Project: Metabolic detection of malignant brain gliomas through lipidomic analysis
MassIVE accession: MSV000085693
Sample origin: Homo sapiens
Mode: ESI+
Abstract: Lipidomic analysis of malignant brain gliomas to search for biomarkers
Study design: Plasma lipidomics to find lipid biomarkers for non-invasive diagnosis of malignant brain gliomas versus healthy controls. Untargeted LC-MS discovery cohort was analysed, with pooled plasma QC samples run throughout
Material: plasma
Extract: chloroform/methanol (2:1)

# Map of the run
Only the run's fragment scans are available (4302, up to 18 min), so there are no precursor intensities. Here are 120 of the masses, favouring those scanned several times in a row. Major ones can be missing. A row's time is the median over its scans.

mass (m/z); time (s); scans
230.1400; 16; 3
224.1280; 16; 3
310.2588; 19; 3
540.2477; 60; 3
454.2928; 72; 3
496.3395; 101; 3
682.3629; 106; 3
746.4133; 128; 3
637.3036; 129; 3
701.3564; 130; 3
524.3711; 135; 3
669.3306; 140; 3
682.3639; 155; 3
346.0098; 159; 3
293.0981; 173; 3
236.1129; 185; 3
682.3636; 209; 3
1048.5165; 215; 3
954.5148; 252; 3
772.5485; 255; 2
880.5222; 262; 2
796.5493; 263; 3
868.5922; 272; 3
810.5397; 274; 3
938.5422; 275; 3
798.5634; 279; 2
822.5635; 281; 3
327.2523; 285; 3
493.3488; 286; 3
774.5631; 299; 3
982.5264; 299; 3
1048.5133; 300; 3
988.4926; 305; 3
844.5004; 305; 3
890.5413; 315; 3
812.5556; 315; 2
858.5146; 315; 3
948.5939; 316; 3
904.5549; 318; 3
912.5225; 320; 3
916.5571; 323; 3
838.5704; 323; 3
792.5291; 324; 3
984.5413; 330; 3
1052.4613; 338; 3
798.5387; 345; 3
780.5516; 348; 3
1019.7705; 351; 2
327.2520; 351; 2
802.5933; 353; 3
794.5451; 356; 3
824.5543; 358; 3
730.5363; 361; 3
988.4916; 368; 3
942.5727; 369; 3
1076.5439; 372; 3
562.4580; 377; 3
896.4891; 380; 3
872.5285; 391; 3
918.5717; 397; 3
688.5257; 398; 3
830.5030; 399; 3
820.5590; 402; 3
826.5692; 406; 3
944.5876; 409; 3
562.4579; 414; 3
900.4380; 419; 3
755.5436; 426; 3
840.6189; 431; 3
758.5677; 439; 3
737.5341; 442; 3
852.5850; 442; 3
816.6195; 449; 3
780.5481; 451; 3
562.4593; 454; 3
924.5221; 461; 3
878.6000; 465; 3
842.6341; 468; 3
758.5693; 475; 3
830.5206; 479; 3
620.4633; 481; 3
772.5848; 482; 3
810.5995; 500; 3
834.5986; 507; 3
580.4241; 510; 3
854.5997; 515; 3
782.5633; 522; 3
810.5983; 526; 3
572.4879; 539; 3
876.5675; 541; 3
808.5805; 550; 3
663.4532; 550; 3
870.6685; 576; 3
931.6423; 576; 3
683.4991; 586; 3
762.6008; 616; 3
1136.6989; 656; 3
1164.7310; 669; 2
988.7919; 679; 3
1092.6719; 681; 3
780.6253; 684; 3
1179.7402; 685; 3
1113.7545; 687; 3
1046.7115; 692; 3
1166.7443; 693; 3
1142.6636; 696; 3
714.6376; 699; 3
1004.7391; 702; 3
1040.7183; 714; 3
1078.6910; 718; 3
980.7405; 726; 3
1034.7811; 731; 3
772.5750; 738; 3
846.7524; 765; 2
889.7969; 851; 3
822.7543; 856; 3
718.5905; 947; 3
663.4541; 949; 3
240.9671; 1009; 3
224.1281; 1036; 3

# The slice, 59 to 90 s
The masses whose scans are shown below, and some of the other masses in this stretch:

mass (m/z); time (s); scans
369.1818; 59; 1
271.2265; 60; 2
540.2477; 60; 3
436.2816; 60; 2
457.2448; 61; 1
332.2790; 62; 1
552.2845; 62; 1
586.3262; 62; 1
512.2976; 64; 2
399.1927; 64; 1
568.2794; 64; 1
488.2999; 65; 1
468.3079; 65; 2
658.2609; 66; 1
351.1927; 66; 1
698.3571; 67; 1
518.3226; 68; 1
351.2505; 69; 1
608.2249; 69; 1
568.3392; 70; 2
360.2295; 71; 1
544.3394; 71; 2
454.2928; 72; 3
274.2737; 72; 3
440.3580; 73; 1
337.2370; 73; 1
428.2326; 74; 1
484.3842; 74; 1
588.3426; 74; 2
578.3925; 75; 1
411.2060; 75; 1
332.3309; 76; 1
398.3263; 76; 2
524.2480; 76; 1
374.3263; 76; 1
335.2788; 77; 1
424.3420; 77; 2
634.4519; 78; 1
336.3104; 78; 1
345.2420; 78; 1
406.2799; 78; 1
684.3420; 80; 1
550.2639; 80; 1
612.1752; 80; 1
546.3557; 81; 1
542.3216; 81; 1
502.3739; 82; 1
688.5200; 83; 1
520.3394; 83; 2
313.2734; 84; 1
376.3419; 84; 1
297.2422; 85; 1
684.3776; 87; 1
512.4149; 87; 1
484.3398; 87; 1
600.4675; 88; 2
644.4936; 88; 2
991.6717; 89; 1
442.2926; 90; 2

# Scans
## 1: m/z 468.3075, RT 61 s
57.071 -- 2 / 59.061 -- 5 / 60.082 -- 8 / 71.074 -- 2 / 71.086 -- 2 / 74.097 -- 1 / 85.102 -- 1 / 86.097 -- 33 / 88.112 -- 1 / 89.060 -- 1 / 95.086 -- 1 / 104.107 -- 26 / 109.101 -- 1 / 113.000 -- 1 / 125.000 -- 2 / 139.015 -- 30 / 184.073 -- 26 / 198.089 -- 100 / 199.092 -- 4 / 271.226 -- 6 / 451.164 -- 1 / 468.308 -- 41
Tentatively CCCCCCCCCCCCC(=O)OCC(O)COP(=O)(OC)OCC[N+](C)(C)C or a related isomer (C22H47NO7P, [M]+). Estimated probability 0.50. Class: Glycerophospholipids.
Assigned peaks:
468.308: precursor
271.226: C16H31O3+ loss of C6H16NO4P
198.089: C6H17NO4P+
184.073: C5H15NO4P+
139.015: C3H8O4P+
104.107: C5H14NO+
86.097: C5H12N+
60.082: C3H10N+

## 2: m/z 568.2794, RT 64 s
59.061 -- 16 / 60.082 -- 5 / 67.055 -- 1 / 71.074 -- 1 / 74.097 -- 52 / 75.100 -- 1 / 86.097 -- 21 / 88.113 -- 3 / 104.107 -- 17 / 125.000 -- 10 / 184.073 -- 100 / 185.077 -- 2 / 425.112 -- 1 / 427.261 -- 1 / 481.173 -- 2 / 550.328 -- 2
Fragments with one fitting formula: 104.107 C5H14NO+, 86.097 C5H12N+, 74.097 C4H12N+, 60.082 C3H10N+, 59.061 C2H7N2+. Possible markers: 104.107 (choline). No formula scored well. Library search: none.

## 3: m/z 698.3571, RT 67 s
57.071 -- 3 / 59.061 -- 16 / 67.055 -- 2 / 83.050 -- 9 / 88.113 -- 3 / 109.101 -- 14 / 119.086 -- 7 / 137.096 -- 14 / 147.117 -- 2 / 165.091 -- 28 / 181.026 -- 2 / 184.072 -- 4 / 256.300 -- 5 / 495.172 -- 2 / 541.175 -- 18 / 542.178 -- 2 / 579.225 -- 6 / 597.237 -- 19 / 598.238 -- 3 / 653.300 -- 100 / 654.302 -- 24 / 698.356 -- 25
Precursor loses C2H7N to 653.300. Fragments with one fitting formula: 119.086 C9H11+, 109.101 C8H13+, 59.061 C2H7N2+. No formula scored well. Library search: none.

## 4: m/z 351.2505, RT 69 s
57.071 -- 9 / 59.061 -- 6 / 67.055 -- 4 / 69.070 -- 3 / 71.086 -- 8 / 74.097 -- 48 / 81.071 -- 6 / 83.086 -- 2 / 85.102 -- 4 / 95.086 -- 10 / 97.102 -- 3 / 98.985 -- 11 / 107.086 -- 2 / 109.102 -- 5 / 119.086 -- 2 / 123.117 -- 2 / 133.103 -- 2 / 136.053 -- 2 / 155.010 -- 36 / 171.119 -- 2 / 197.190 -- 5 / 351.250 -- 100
Best ion formula, uncertain: C19H36NaO4+.

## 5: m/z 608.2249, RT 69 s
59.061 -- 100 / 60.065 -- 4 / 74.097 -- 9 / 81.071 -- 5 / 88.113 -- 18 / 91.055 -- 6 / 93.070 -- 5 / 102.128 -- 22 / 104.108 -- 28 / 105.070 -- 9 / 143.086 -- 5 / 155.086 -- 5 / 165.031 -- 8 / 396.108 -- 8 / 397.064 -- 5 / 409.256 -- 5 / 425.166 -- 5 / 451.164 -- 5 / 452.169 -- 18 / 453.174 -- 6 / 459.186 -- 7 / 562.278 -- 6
Fragments with one fitting formula: 155.086 C12H11+, 143.086 C11H11+, 105.070 C8H9+, 104.108 C5H14NO+, 102.128 C6H16N+, 93.070 C7H9+, 91.055 C7H7+, 88.113 C5H14N+, 81.071 C6H9+, 74.097 C4H12N+, 59.061 C2H7N2+. Possible markers: 104.108 (choline). No formula scored well. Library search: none.

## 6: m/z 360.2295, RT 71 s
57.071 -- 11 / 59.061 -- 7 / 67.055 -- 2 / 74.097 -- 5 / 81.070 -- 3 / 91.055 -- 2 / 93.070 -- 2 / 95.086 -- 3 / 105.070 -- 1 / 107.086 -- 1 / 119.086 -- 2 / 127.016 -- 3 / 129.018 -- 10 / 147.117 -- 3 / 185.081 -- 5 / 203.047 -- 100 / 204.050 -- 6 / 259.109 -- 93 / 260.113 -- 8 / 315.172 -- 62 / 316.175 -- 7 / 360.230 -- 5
Precursor loses C2H7N to 315.172. Fragments with one fitting formula: 59.061 C2H7N2+, 57.071 C4H9+. No formula scored well. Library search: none.

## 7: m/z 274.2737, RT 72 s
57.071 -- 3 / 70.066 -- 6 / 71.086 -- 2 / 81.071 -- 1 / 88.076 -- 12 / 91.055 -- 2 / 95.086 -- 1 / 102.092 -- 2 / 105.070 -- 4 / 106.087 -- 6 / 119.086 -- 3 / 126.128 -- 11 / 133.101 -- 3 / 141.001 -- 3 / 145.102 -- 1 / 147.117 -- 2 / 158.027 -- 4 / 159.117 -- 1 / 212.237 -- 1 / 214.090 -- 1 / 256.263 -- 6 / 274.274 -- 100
Tentatively Lauryldiethanolamine, CCCCCCCCCCCCN(CCO)CCO or a related isomer (C16H35NO2, [M+H]+). Estimated probability 0.53.
Candidates, with the chance of each:
Lauryldiethanolamine, CCCCCCCCCCCCN(CCO)CCO as [M+H]+: 0.39
Palmitic acid, CCCCCCCCCCCCCCCC(=O)O as [M+NH4]+: 0.03
not listed: 0.58
Assigned peaks:
274.274: precursor
256.263: C16H34NO+ loss of H2O
212.237: C14H30N+ loss of C2H6O2
126.128: C8H16N+
106.087: C4H12NO2+ loss of C12H24
102.092: C5H12NO+ loss of C11H24O
95.086: C7H11+
88.076: C4H10NO+ loss of C12H26O
81.071: C6H9+
71.086: C5H11+
70.066: C4H8N+
57.071: C4H9+

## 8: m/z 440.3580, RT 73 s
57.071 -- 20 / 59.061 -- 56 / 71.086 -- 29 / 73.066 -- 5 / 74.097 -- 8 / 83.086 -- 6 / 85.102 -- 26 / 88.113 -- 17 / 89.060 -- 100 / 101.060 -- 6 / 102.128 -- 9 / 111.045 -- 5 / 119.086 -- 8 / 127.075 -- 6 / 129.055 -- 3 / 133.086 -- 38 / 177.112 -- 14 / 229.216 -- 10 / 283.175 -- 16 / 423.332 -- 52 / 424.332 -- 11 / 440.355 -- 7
Tentatively CCCCCCCCCCOCCOCCOCCOCCOCCOCCO or a related isomer (C22H46O7, [M+NH4]+). Estimated probability 0.52. Class: Organooxygen compounds.
Assigned peaks:
440.355: precursor
423.332: C22H47O7+ loss of NH3
283.175: C12H27O7+ loss of C10H23N
229.216: C14H29O2+
177.112: C8H17O4+
133.086: C6H13O3+
127.075: C7H11O2+
119.086: C9H11+
111.045: C6H7O2+
101.060: C5H9O2+
89.060: C4H9O2+
85.102: C6H13+
83.086: C6H11+
73.066: C4H9O+
71.086: C5H11+
57.071: C4H9+

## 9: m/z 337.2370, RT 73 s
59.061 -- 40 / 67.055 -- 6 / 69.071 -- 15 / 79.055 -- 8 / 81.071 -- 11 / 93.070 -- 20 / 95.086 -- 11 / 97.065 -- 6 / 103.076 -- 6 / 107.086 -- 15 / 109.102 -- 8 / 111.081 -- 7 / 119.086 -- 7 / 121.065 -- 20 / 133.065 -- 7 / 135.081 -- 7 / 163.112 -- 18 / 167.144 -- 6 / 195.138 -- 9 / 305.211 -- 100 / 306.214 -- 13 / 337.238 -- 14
Ion C20H33O4+, likely [M+H]+ of C20H32O4; structure open. Estimated probability 0.81.
Assigned peaks:
337.238: precursor
305.211: C19H29O3+ loss of CH4O
195.138: C12H19O2+ loss of C8H14O2
167.144: C11H19O+ loss of C9H14O3
163.112: C11H15O+ loss of C9H18O3
135.081: C9H11O+
133.065: C9H9O+
121.065: C8H9O+
119.086: C9H11+
111.081: C7H11O+
109.102: C8H13+
107.086: C8H11+
103.076: C5H11O2+
97.065: C6H9O+
95.086: C7H11+
93.070: C7H9+
81.071: C6H9+
79.055: C6H7+
69.071: C5H9+
67.055: C5H7+

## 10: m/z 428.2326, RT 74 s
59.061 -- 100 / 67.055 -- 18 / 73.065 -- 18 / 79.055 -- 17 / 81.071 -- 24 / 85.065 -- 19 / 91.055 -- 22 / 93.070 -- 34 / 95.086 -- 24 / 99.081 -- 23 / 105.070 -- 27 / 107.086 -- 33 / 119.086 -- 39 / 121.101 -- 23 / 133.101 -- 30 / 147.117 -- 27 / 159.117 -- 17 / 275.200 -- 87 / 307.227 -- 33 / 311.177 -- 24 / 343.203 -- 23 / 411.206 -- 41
Formula candidates: C27H30N3O2+ 0.80; C19H34N5O4S+ 0.14. If C27H30N3O2+: peaks explained: 411.206 C27H27N2O2+, 311.177 C19H23N2O2+, 159.117 C12H15+, 147.117 C11H15+, 133.101 C10H13+, 121.101 C9H13+, 119.086 C9H11+, 107.086 C8H11+, 105.070 C8H9+, 99.081 C6H11O+, 95.086 C7H11+, 93.070 C7H9+, 91.055 C7H7+, 85.065 C5H9O+, 81.071 C6H9+, 79.055 C6H7+, 73.065 C4H9O+, 67.055 C5H7+, 59.061 C2H7N2+. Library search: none.

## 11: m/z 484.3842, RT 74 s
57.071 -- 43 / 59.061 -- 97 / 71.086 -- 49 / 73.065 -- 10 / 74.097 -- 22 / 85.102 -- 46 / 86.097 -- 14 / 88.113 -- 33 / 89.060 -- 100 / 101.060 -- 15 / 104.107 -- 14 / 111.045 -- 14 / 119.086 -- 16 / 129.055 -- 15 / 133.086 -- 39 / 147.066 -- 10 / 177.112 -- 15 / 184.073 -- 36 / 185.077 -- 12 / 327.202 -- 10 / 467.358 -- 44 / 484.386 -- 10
Precursor loses NH3 to 467.358. Fragments with one fitting formula: 119.086 C9H11+, 104.107 C5H14NO+, 89.060 C4H9O2+, 88.113 C5H14N+, 86.097 C5H12N+, 85.102 C6H13+, 74.097 C4H12N+, 71.086 C5H11+, 59.061 C2H7N2+, 57.071 C4H9+. Possible markers: 89.060 (polyethylene glycol unit). Formula candidates: C23H55N3O5P+ 0.20. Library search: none.

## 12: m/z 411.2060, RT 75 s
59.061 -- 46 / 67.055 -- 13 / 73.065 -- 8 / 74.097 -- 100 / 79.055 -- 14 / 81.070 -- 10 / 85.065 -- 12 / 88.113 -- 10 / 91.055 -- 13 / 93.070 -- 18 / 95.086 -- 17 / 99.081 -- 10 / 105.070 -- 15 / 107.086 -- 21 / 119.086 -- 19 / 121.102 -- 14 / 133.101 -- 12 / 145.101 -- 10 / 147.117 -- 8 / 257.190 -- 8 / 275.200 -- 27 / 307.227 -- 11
Formula candidates: C27H27N2O2+ 0.67; C19H31N4O4S+ 0.30. If right, neutral C27H26N2O2, [M+H]+. If C27H27N2O2+: peaks explained: 147.117 C11H15+, 145.101 C11H13+, 133.101 C10H13+, 121.102 C9H13+, 119.086 C9H11+, 107.086 C8H11+, 105.070 C8H9+, 99.081 C6H11O+, 95.086 C7H11+, 93.070 C7H9+, 91.055 C7H7+, 88.113 C5H14N+, 85.065 C5H9O+, 81.070 C6H9+, 79.055 C6H7+, 74.097 C4H12N+, 73.065 C4H9O+, 67.055 C5H7+, 59.061 C2H7N2+. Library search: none.

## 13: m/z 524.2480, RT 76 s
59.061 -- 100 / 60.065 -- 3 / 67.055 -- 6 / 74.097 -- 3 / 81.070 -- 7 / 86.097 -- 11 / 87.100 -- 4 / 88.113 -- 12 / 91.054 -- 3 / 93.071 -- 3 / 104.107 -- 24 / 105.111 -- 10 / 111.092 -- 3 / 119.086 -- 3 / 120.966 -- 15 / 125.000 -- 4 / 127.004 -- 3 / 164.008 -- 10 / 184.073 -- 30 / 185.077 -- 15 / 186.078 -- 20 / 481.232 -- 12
Best ion formula, uncertain: C26H38NO10+. This spectrum alone may not be enough to confirm it. Some main peaks are unassigned, so the spectrum may be mixed.

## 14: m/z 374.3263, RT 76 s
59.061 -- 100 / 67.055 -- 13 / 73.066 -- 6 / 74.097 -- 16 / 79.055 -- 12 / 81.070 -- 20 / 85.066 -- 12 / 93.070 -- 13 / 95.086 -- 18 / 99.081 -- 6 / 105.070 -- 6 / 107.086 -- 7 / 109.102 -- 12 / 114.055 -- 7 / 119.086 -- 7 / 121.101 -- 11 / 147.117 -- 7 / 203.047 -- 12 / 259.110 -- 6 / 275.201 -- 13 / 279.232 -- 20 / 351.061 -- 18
Best ion formula, uncertain: C21H44NO4+. Estimated probability 0.53.
Assigned peaks:
279.232: C18H31O2+
147.117: C11H15+
121.101: C9H13+
119.086: C9H11+
109.102: C8H13+
107.086: C8H11+
105.070: C8H9+
99.081: C6H11O+
95.086: C7H11+
93.070: C7H9+
85.066: C5H9O+
81.070: C6H9+
79.055: C6H7+
73.066: C4H9O+
67.055: C5H7+

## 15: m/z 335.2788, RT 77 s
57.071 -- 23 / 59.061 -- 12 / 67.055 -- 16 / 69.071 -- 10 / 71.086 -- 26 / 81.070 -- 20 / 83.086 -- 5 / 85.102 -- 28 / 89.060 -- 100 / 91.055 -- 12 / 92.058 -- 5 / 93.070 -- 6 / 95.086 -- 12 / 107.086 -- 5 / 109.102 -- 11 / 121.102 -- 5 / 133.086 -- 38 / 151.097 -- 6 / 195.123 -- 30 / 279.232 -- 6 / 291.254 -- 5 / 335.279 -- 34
Tentatively 2-[2-[2-(2-decoxyethoxy)ethoxy]ethoxy]ethanol, CCCCCCCCCCOCCOCCOCCOCCO or a related isomer (C18H38O5, [M+H]+). Estimated probability 0.65. Class: Organooxygen compounds.
Assigned peaks:
335.279: precursor
291.254: C16H35O4+ loss of C2H4O
195.123: C8H19O5+ loss of C10H20
151.097: C6H15O4+ loss of C12H24O
121.102: C9H13+
109.102: C8H13+
107.086: C8H11+
95.086: C7H11+
93.070: C7H9+
91.055: C7H7+
85.102: C6H13+
83.086: C6H11+
81.070: C6H9+
71.086: C5H11+
69.071: C5H9+
67.055: C5H7+
57.071: C4H9+

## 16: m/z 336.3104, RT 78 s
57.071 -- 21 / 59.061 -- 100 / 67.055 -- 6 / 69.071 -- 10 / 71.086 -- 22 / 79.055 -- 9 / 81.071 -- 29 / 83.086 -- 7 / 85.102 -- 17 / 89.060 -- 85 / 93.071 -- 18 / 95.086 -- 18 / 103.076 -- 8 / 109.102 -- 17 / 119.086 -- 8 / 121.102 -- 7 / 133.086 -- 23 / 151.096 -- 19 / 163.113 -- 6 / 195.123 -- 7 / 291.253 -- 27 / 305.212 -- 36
The ion is C18H42NO4+. Estimated probability 0.92.
Assigned peaks:
291.253: C16H35O4+ loss of C2H7N
151.096: C6H15O4+ loss of C12H27N
121.102: C9H13+
119.086: C9H11+
109.102: C8H13+
103.076: C5H11O2+
95.086: C7H11+
93.071: C7H9+
85.102: C6H13+
83.086: C6H11+
81.071: C6H9+
79.055: C6H7+
71.086: C5H11+
69.071: C5H9+
67.055: C5H7+
57.071: C4H9+

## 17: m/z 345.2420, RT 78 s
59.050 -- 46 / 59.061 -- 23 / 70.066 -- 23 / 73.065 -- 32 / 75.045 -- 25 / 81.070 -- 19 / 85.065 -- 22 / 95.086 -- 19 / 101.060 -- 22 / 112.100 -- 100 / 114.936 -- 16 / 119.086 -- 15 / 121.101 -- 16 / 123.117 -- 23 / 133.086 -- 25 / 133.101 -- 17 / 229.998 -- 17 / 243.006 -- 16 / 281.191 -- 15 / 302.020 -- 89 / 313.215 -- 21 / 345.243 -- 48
Fragments with one fitting formula: 133.101 C10H13+, 123.117 C9H15+, 121.101 C9H13+, 119.086 C9H11+, 95.086 C7H11+, 81.070 C6H9+, 75.045 C3H7O2+, 73.065 C4H9O+, 70.066 C4H8N+, 59.061 C2H7N2+, 59.050 C3H7O+. Possible markers: 70.066 (proline immonium). No formula scored well. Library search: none.

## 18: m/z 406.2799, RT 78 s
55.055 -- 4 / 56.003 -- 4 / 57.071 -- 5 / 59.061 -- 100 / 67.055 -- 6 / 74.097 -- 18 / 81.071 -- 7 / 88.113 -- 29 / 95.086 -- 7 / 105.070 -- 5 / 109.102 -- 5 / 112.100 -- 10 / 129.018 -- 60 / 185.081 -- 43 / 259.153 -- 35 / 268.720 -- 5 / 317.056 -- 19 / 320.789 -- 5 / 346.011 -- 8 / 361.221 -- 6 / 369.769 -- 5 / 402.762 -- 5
The ion is C20H40NO7+.

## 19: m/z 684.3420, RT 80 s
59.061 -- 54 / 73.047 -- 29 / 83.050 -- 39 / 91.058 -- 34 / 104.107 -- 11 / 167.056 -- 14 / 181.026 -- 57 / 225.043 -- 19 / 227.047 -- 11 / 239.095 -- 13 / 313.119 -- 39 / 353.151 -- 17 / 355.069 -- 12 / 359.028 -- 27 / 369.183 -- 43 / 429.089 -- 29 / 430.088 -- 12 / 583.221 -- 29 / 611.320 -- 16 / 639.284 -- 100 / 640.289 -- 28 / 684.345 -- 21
Precursor loses C2H7N to 639.284. Fragments with one fitting formula: 104.107 C5H14NO+, 59.061 C2H7N2+. No formula scored well. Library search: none.

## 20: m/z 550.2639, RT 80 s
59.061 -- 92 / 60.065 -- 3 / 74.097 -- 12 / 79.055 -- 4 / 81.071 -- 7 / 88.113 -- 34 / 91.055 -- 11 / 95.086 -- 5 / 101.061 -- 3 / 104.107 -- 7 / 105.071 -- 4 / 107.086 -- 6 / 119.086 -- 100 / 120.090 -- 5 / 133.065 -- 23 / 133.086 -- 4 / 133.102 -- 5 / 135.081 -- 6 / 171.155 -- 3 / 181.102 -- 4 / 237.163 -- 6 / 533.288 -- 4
Fragments with one fitting formula: 119.086 C9H11+, 107.086 C8H11+, 104.107 C5H14NO+, 91.055 C7H7+, 88.113 C5H14N+, 81.071 C6H9+, 74.097 C4H12N+, 59.061 C2H7N2+. No formula scored well. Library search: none.

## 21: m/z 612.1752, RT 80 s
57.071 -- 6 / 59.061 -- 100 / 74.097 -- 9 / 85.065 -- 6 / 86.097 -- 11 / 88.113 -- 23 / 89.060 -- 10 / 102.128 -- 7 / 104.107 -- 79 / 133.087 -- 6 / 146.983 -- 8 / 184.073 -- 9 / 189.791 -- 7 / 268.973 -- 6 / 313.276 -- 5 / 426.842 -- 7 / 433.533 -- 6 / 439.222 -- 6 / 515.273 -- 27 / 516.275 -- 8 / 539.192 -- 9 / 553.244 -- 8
Fragments with one fitting formula: 104.107 C5H14NO+, 102.128 C6H16N+, 89.060 C4H9O2+, 88.113 C5H14N+, 86.097 C5H12N+, 74.097 C4H12N+, 59.061 C2H7N2+, 57.071 C4H9+. Possible markers: 104.107 (choline). No formula scored well. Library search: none.

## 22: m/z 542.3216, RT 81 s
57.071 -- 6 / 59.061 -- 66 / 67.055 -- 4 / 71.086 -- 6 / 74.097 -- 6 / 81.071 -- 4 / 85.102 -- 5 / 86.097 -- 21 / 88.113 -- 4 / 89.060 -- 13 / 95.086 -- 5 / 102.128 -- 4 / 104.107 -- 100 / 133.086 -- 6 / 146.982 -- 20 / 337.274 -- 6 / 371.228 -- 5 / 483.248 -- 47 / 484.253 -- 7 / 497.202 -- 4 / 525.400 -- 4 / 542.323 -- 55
Ion C26H50NNaO7P+, likely [M+Na]+ of C26H50NO7P; structure open. Estimated probability 0.96. Class: Glycerophospholipids.
Assigned peaks:
542.323: precursor
483.248: C23H41NaO7P+ loss of C3H9N
146.982: C2H5NaO4P+
104.107: C5H14NO+
95.086: C7H11+
86.097: C5H12N+
85.102: C6H13+
81.071: C6H9+
74.097: C4H12N+
71.086: C5H11+
57.071: C4H9+

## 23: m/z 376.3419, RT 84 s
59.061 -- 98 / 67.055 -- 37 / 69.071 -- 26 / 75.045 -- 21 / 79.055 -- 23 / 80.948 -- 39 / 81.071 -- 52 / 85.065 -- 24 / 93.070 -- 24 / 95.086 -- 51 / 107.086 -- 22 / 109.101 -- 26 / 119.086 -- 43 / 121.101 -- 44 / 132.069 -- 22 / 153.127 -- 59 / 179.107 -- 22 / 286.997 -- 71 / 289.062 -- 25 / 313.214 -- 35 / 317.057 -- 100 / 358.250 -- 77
Best ion formula, uncertain: C21H46NO4+. This spectrum alone may not be enough to confirm it. Estimated probability 0.74.
Assigned peaks:
153.127: C10H17O+
121.101: C9H13+
119.086: C9H11+
109.101: C8H13+
107.086: C8H11+
95.086: C7H11+
93.070: C7H9+
85.065: C5H9O+
81.071: C6H9+
79.055: C6H7+
75.045: C3H7O2+
69.071: C5H9+
67.055: C5H7+

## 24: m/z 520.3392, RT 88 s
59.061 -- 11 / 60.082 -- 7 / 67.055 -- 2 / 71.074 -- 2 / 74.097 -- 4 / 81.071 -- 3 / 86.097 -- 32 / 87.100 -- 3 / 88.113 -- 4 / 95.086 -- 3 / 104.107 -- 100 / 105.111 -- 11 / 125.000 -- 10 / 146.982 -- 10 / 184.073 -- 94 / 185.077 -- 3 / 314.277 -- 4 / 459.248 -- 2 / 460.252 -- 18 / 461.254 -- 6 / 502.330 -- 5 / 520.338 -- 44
Appears at about the same time as scan 22, and the two masses fit one molecule, C26H50NO7P, as [M+Na]+ there and [M+H]+ here. Tentatively the lipid LPC 18:2 (C26H50NO7P, [M+H]+). Estimated probability 0.59.
Assigned peaks:
520.338: precursor
502.330: C26H49NO6P+ loss of H2O
184.073: C5H15NO4P+
125.000: C2H6O4P+
104.107: C5H14NO+
86.097: C5H12N+
74.097: C4H12N+
60.082: C3H10N+

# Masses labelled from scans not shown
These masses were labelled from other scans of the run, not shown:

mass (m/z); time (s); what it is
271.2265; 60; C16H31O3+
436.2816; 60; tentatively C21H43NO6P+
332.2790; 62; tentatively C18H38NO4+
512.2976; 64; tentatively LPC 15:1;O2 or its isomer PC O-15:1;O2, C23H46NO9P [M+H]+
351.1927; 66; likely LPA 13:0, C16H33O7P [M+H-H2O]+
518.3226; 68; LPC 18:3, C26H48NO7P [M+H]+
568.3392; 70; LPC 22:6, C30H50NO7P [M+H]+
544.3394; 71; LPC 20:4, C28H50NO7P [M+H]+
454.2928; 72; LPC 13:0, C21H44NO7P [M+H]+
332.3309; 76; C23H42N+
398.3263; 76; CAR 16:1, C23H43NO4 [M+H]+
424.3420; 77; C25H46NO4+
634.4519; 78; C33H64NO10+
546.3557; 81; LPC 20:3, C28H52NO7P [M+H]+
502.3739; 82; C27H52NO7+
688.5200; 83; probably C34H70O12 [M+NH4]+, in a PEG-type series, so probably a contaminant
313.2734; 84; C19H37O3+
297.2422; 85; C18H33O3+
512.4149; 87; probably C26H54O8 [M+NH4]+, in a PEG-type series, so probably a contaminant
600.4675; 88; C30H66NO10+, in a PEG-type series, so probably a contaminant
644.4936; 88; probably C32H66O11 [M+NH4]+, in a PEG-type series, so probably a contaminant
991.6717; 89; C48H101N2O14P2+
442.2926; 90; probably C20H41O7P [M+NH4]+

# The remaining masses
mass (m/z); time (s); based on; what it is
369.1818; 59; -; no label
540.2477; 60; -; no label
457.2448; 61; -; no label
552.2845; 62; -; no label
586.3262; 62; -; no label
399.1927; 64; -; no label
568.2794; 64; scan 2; no label
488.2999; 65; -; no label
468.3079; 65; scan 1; tentatively CCCCCCCCCCCCC(=O)OCC(O)COP(=O)(OC)OCC[N+](C)(C)C or an isomer, C22H47NO7P [M]+
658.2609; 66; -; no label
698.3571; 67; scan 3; no label
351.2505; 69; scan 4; tentatively C19H36NaO4+
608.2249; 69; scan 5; no label
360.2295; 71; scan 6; no label
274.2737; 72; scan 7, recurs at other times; tentatively Lauryldiethanolamine or an isomer, C16H35NO2 [M+H]+, usually a lab contaminant (perhaps background, or a peak's tail)
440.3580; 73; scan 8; tentatively CCCCCCCCCCOCCOCCOCCOCCOCCOCCO or an isomer, C22H46O7 [M+NH4]+, usually a lab contaminant
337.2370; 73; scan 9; probably C20H32O4 [M+H]+
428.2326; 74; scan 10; no label
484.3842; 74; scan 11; no label
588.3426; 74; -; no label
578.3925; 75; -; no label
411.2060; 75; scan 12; no label
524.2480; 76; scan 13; tentatively C26H38NO10+ (the spectrum may be mixed)
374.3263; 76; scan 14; tentatively C21H44NO4+
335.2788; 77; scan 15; tentatively 2-[2-[2-(2-decoxyethoxy)ethoxy]ethoxy]ethanol or an isomer, C18H38O5 [M+H]+, usually a lab contaminant
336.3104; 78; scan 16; C18H42NO4+
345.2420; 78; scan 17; no label
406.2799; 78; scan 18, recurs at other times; probably C20H40NO7+ (perhaps background, or a peak's tail)
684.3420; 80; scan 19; no label
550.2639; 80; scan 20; no label
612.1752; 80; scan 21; no label
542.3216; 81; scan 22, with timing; probably [M+Na]+ of the molecule that gives 520.3394 (tentatively LPC 18:2)
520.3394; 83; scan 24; tentatively LPC 18:2, C26H50NO7P [M+H]+
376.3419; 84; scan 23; tentatively C21H46NO4+
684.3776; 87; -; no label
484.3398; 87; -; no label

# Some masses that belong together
- At 83 s, 2 masses probably come from one molecule, tentatively LPC 18:2 (C26H50NO7P): 520.3394 [M+H]+ and 542.3216 [M+Na]+.